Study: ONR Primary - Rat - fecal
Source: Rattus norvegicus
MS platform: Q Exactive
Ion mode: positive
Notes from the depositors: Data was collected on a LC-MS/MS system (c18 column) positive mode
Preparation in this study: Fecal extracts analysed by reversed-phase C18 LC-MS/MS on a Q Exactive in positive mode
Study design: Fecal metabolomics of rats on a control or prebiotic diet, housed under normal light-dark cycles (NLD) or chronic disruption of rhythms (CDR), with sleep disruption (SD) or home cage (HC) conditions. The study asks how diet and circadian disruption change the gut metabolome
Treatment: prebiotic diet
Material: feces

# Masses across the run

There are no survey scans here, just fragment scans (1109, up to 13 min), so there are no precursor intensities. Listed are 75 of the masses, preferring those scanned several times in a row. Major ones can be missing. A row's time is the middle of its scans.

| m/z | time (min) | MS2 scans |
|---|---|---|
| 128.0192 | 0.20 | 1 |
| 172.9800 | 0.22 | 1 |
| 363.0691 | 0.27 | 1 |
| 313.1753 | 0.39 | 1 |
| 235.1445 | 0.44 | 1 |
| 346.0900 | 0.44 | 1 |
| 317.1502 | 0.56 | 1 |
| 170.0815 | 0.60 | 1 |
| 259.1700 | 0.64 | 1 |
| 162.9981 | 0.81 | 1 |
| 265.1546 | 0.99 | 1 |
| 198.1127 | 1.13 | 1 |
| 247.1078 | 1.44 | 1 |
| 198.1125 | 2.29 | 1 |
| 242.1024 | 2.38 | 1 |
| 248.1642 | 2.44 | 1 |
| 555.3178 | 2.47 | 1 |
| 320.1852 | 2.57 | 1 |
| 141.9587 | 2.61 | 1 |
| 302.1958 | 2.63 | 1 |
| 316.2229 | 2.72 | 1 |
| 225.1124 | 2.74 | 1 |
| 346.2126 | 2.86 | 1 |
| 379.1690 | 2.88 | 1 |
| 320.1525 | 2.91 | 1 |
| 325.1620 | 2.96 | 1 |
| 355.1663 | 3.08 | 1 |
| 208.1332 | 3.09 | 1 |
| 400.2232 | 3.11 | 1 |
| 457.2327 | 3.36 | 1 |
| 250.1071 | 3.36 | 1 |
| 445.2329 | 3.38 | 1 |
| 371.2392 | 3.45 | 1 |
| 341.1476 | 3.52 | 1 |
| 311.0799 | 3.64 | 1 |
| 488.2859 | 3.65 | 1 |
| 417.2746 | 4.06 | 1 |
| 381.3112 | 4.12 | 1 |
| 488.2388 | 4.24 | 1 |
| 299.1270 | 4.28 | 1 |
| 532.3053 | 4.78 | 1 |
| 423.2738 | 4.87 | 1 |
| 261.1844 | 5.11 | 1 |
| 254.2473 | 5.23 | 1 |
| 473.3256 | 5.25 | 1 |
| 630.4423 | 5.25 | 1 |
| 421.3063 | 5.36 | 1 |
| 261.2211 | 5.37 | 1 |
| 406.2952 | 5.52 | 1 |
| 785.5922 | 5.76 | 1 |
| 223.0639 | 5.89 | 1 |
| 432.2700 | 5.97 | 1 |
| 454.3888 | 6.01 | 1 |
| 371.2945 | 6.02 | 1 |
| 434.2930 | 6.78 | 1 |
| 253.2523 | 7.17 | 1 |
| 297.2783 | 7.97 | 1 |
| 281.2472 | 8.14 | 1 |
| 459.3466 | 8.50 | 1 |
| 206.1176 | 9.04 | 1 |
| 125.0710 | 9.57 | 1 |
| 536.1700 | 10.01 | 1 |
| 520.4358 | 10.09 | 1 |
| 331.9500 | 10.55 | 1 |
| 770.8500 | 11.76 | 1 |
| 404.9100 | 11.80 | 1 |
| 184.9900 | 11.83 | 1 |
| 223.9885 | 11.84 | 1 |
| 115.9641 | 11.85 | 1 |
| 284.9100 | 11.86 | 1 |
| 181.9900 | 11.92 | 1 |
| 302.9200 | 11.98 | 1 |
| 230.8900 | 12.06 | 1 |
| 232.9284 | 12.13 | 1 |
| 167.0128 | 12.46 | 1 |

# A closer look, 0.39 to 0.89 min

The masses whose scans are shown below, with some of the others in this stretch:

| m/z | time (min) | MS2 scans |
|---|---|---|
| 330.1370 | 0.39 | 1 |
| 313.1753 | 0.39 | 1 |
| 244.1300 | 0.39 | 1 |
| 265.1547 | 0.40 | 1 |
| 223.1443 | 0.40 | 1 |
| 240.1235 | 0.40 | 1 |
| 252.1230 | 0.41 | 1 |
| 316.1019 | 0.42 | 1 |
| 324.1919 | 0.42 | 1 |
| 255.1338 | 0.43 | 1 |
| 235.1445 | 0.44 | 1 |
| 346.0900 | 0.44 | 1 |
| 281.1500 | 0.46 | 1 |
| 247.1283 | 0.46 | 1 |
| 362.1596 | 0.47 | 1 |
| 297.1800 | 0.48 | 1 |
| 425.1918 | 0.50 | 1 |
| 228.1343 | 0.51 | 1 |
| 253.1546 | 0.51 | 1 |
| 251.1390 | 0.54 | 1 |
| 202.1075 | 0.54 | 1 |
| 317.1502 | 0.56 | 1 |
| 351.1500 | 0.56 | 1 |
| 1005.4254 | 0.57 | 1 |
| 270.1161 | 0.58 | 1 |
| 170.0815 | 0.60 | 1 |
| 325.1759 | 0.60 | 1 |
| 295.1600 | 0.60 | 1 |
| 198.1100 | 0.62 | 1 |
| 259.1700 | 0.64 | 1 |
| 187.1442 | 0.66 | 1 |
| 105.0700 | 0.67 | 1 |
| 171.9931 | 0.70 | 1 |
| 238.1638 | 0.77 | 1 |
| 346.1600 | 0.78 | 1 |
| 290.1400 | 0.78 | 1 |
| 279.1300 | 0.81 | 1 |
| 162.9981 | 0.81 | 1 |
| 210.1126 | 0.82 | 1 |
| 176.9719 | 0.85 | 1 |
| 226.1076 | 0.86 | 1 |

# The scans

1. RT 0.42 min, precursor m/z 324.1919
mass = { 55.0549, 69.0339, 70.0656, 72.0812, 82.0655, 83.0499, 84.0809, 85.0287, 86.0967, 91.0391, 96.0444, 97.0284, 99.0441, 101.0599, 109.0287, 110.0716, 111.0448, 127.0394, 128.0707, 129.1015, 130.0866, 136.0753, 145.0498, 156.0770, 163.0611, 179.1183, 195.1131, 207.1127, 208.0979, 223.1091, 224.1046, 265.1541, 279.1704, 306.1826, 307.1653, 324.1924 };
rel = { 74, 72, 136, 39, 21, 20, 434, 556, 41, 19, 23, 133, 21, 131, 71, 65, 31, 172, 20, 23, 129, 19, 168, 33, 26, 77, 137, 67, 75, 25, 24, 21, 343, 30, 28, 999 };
Best formula C16H25N3O4 as [M+H]+; not identified further.
Assigned peaks:
- 55.0549: C4H7+
- 69.0339: C4H5O+
- 70.0656: C4H8N+
- 72.0812: C4H10N+
- 84.0809: C5H10N+
- 85.0287: C4H5O2+
- 86.0967: C5H12N+
- 96.0444: C5H6NO+
- 97.0284: C5H5O2+
- 101.0599: C5H9O2+
- 109.0287: C6H5O2+
- 110.0716: C5H8N3+
- 111.0448: C6H7O2+
- 127.0394: C6H7O3+
- 129.1015: C6H13N2O+
- 130.0866: C6H12NO2+
- 145.0498: C6H9O4+
- 156.0770: C6H10N3O2+
- 179.1183: C10H15N2O+
- 195.1131: C10H15N2O2+
- 207.1127: C11H15N2O2+
- 208.0979: C11H14NO3+
- 223.1091: C11H15N2O3+
- 279.1704: C15H23N2O3+ (loss of CH3NO)
- 306.1826: C16H24N3O3+ (loss of H2O)
- 307.1653: C16H23N2O4+ (loss of NH3)
- 324.1924: C16H26N3O4+ (precursor)

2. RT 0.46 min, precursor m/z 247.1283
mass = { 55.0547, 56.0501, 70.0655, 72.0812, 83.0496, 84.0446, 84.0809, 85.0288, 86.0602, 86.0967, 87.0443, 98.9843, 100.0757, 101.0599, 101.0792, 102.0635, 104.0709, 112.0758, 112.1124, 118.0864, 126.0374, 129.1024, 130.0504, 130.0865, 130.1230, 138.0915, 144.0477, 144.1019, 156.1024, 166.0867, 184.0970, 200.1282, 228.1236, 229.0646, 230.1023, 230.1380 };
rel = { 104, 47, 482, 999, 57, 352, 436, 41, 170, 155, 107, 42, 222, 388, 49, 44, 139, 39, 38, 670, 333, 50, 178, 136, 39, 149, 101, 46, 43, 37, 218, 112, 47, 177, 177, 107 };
Ion C10H19N2O5+, likely [M+H]+ of C10H18N2O5; structure open. Confidence 0.92. Likely class: Carboxylic acids and derivatives.
Assigned peaks:
- 55.0547: C4H7+
- 56.0501: C3H6N+
- 70.0655: C4H8N+
- 72.0812: C4H10N+
- 83.0496: C5H7O+
- 84.0446: C4H6NO+
- 84.0809: C5H10N+
- 85.0288: C4H5O2+
- 86.0602: C4H8NO+
- 86.0967: C5H12N+
- 87.0443: C4H7O2+
- 100.0757: C5H10NO+
- 101.0599: C5H9O2+
- 104.0709: C4H10NO2+
- 118.0864: C5H12NO2+
- 129.1024: C6H13N2O+
- 130.0504: C5H8NO3+
- 130.0865: C6H12NO2+
- 138.0915: C8H12NO+
- 144.1019: C7H14NO2+
- 156.1024: C8H14NO2+ (loss of C2H5NO3)
- 184.0970: C9H14NO3+ (loss of CH5NO2)
- 230.1023: C10H16NO5+ (loss of NH3)
Possible structures for C10H18N2O5 [M+H]+ (probability):
- gamma-glutamylvaline, CC(C)C(NC(=O)CCC(N)C(=O)O)C(=O)O 0.49
- 2-amino-5-[[(1S)-1-carboxybutyl]amino]-5-oxopentanoic acid, CCCC(NC(=O)CCC(N)C(=O)O)C(=O)O 0.09
- H-glu-val-oh, CC(C)C(NC(=O)C(N)CCC(=O)O)C(=O)O 0.05
- something else 0.37

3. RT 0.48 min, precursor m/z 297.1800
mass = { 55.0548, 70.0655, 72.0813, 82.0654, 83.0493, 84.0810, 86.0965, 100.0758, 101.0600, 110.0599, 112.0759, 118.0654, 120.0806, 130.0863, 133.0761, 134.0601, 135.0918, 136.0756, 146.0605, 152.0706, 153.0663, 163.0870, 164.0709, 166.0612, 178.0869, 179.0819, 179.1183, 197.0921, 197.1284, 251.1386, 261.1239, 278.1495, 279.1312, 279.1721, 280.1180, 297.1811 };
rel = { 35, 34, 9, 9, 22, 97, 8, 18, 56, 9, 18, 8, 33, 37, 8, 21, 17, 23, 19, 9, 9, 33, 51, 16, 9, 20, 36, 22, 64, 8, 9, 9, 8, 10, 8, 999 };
Formula C15H24N2O4 ([M+H]+), rings plus double bonds: 5. No structure assigned.
Assigned peaks:
- 55.0548: C4H7+
- 70.0655: C4H8N+
- 72.0813: C4H10N+
- 82.0654: C5H8N+
- 83.0493: C5H7O+
- 84.0810: C5H10N+
- 86.0965: C5H12N+
- 100.0758: C5H10NO+
- 101.0600: C5H9O2+
- 110.0599: C6H8NO+
- 112.0759: C6H10NO+
- 118.0654: C8H8N+
- 120.0806: C8H10N+
- 130.0863: C6H12NO2+
- 133.0761: C8H9N2+
- 134.0601: C8H8NO+
- 135.0918: C8H11N2+
- 136.0756: C8H10NO+
- 146.0605: C9H8NO+
- 152.0706: C8H10NO2+
- 153.0663: C7H9N2O2+
- 163.0870: C9H11N2O+
- 164.0709: C9H10NO2+
- 178.0869: C10H12NO2+
- 179.0819: C9H11N2O2+
- 179.1183: C10H15N2O+
- 197.0921: C9H13N2O3+
- 197.1284: C10H17N2O2+
- 251.1386: C13H19N2O3+ (loss of C2H6O)
- 279.1721: C15H23N2O3+ (loss of H2O)
- 297.1811: C15H25N2O4+ (precursor)

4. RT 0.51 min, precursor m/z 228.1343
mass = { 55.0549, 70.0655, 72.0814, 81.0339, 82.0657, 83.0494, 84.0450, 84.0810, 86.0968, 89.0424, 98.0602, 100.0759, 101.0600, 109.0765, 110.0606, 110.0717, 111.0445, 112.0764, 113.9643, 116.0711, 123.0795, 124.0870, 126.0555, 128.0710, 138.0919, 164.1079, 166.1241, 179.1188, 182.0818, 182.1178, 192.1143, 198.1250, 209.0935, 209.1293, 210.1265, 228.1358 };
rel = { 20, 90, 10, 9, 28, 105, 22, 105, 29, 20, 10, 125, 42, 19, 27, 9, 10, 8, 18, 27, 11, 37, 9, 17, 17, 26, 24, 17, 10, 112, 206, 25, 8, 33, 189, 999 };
The ion is C10H18N3O3+. Another ion of the same compound would help confirm this. Confidence 0.94.
Assigned peaks:
- 55.0549: C4H7+
- 70.0655: C4H8N+
- 72.0814: C4H10N+
- 81.0339: C5H5O+
- 82.0657: C5H8N+
- 83.0494: C5H7O+
- 84.0450: C4H6NO+
- 84.0810: C5H10N+
- 86.0968: C5H12N+
- 98.0602: C5H8NO+
- 100.0759: C5H10NO+
- 101.0600: C5H9O2+
- 109.0765: C6H9N2+
- 110.0606: C6H8NO+
- 110.0717: C5H8N3+
- 111.0445: C6H7O2+
- 116.0711: C5H10NO2+
- 124.0870: C6H10N3+
- 126.0555: C6H8NO2+
- 128.0710: C6H10NO2+
- 138.0919: C8H12NO+ (loss of C2H6N2O2)
- 182.0818: C9H12NO3+ (loss of CH6N2)
- 192.1143: C10H14N3O+ (loss of 2 H2O)
- 198.1250: C9H16N3O2+ (loss of CH2O)
- 228.1358: C10H18N3O3+ (precursor)

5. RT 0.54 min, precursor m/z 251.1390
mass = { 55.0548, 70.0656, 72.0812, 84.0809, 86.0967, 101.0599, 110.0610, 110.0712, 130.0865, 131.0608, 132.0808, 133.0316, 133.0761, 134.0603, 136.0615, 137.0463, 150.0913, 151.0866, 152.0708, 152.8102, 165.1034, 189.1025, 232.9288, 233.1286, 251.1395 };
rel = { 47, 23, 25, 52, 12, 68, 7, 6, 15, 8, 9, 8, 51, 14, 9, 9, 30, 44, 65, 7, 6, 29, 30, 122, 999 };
The ion is C13H19N2O3+. Confidence 0.99.
Assigned peaks:
- 55.0548: C4H7+
- 70.0656: C4H8N+
- 72.0812: C4H10N+
- 84.0809: C5H10N+
- 86.0967: C5H12N+
- 101.0599: C5H9O2+
- 110.0610: C6H8NO+
- 130.0865: C6H12NO2+
- 131.0608: C8H7N2+
- 132.0808: C9H10N+
- 133.0761: C8H9N2+
- 134.0603: C8H8NO+
- 150.0913: C9H12NO+
- 151.0866: C8H11N2O+
- 152.0708: C8H10NO2+ (loss of C5H9NO)
- 165.1034: C9H13N2O+ (loss of C4H6O2)
- 189.1025: C11H13N2O+ (loss of C2H6O2)
- 233.1286: C13H17N2O2+ (loss of H2O)
- 251.1395: C13H19N2O3+ (precursor)

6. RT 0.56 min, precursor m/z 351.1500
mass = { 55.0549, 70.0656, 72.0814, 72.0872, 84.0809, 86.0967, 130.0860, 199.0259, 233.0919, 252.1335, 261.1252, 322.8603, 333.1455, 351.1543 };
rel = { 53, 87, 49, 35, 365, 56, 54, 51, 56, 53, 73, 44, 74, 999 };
Low-mass fragments fit 86.0967 C5H12N+, 84.0809 C5H10N+, 72.0814 C4H10N+, 70.0656 C4H8N+, 55.0549 C4H7+. Often a marker: 86.0967 (leucine or isoleucine immonium), 84.0809 (lysine or pipecolate immonium), 70.0656 (proline immonium); isomers are possible.

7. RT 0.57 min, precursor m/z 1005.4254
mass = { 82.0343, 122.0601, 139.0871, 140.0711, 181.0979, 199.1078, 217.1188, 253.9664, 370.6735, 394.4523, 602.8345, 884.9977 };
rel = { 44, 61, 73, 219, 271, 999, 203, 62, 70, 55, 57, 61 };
Low-mass fragments fit 140.0711 C7H10NO2+, 139.0871 C7H11N2O+.

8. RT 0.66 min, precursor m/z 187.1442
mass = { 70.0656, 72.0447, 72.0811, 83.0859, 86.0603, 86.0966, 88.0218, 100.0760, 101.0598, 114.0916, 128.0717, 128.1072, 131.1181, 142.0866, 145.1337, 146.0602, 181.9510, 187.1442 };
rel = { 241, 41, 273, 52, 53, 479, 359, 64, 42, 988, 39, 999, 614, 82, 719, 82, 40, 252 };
Ion C9H19N2O2+, likely [M+H]+ of C9H18N2O2; structure open. Confidence 0.96. Likely class: Carboxylic acids and derivatives.
Assigned peaks:
- 70.0656: C4H8N+
- 72.0447: C3H6NO+
- 72.0811: C4H10N+
- 83.0859: C6H11+
- 86.0603: C4H8NO+
- 86.0966: C5H12N+
- 100.0760: C5H10NO+ (loss of C4H9NO)
- 101.0598: C5H9O2+ (loss of C4H10N2)
- 114.0916: C6H12NO+ (loss of C3H7NO)
- 128.1072: C7H14NO+ (loss of C2H5NO)
- 131.1181: C6H15N2O+ (loss of C3H4O)
- 142.0866: C7H12NO2+ (loss of C2H7N)
- 145.1337: C7H17N2O+ (loss of C2H2O)
- 187.1442: C9H19N2O2+ (precursor)
Possible structures for C9H18N2O2 [M+H]+ (probability):
- N-(4-acetamidobutyl)propanamide, CCC(=O)NCCCCNC(C)=O (in silico) 0.20
- something else 0.80

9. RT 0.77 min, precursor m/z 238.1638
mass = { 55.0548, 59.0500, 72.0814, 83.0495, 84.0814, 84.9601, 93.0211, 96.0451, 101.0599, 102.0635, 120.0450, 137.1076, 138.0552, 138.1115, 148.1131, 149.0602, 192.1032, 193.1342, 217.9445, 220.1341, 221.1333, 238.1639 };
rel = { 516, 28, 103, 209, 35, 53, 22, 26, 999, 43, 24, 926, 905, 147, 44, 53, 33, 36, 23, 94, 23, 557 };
The ion is C13H21N2O2+. The selected precursor is its M+1 isotope peak. Confidence 0.90.

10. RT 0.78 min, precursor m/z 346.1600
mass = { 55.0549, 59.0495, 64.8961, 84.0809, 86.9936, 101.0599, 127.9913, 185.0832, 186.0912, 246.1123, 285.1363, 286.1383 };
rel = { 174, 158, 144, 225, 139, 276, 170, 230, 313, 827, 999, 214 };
Low-mass fragments fit 84.0809 C5H10N+, 59.0495 C3H7O+, 55.0549 C4H7+. Often a marker: 84.0809 (lysine or pipecolate immonium); isomers are possible.

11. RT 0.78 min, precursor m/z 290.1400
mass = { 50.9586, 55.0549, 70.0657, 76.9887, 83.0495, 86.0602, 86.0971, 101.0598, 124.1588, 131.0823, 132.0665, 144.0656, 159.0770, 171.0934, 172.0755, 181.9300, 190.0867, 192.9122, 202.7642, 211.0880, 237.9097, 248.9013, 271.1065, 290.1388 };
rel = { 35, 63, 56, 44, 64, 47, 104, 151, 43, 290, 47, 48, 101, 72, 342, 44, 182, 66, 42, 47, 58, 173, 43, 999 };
Best ion formula, uncertain: C16H20NO4+. This scan alone may not settle the call. Confidence 0.68.
Assigned peaks:
- 55.0549: C4H7+
- 70.0657: C4H8N+
- 83.0495: C5H7O+
- 86.0602: C4H8NO+
- 86.0971: C5H12N+
- 101.0598: C5H9O2+
- 132.0665: C5H10NO3+
- 144.0656: C6H10NO3+
- 172.0755: C11H10NO+
- 190.0867: C11H12NO2+
- 290.1388: C16H20NO4+ (precursor)

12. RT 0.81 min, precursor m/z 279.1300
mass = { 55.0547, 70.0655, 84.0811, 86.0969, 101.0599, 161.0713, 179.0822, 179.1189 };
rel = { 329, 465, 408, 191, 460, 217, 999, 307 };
Low-mass fragments fit 84.0811 C5H10N+, 70.0655 C4H8N+, 55.0547 C4H7+. Often a marker: 84.0811 (lysine or pipecolate immonium), 70.0655 (proline immonium); isomers are possible.

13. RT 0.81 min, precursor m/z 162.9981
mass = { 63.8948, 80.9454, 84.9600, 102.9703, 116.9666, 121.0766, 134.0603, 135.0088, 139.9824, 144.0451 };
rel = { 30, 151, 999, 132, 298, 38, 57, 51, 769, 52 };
Likely inorganic or metal-containing ion. This scan alone may not settle the call. Confidence 0.78.

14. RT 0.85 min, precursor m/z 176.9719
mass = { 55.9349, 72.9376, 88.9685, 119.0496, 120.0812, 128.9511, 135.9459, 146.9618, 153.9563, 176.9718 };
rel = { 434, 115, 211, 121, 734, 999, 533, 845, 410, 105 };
Likely inorganic or metal-containing ion. Confidence 0.80.

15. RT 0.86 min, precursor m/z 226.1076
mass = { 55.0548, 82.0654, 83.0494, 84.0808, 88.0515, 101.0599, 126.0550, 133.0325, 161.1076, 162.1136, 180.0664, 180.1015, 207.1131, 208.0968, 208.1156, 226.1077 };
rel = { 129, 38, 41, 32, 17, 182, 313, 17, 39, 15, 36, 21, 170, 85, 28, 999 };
Ion C11H16NO4+, likely [M+H]+ of C11H15NO4; structure open. Confidence 0.77.
Assigned peaks:
- 55.0548: C4H7+
- 82.0654: C5H8N+
- 83.0494: C5H7O+
- 84.0808: C5H10N+
- 101.0599: C5H9O2+
- 126.0550: C6H8NO2+
- 180.0664: C9H10NO3+ (loss of C2H6O)
- 180.1015: C10H14NO2+ (loss of CH2O2)
- 208.0968: C11H14NO3+ (loss of H2O)
- 226.1077: C11H16NO4+ (precursor)
Possible structures for C11H15NO4 [M+H]+ (probability):
- 5-(3-hydroxy-2-methyl-4-oxo-1-pyridinyl)pentanoic acid, Cc1c(O)c(=O)ccn1CCCCC(=O)O 0.17
- something else 0.83

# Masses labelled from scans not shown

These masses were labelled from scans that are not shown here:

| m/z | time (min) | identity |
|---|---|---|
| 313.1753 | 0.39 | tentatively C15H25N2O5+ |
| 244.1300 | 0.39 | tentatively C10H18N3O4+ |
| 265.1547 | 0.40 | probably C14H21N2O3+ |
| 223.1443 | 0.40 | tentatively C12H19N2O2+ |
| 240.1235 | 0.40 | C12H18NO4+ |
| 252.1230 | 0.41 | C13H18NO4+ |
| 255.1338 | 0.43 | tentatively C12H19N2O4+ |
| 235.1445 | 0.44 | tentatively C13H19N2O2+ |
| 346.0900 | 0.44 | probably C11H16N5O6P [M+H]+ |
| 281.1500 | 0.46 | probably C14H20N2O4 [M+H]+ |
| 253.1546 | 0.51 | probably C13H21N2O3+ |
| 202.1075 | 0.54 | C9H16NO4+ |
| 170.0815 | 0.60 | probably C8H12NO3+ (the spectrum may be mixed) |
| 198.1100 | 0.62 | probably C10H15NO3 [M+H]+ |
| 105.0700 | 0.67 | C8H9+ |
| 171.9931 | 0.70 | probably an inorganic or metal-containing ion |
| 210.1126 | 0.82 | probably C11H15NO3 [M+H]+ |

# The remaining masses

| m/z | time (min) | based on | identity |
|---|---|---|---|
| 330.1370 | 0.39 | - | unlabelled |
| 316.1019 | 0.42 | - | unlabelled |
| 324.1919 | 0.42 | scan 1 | probably C16H25N3O4 [M+H]+ |
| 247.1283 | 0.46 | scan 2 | probably C10H18N2O5 [M+H]+ |
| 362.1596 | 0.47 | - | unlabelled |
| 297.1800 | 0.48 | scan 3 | probably C15H24N2O4 [M+H]+ |
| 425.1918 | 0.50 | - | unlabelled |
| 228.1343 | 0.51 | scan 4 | probably C10H18N3O3+ |
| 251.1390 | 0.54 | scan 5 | C13H19N2O3+ |
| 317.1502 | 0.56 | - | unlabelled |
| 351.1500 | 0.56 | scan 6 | unlabelled |
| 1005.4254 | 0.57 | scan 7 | unlabelled |
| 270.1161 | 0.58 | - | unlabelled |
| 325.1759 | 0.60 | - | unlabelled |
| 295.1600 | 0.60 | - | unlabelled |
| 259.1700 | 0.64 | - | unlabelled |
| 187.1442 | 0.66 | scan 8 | probably C9H18N2O2 [M+H]+ |
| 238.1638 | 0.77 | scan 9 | perhaps an isotope peak of C13H21N2O2+ |
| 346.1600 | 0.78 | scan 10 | unlabelled |
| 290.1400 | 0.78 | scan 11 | tentatively C16H20NO4+ |
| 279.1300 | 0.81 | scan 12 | unlabelled |
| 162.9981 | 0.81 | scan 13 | probably an inorganic or metal-containing ion |
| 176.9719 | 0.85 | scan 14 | probably an inorganic or metal-containing ion |
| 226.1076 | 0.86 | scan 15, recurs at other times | probably C11H15NO4 [M+H]+ (perhaps background, or a peak's tail) |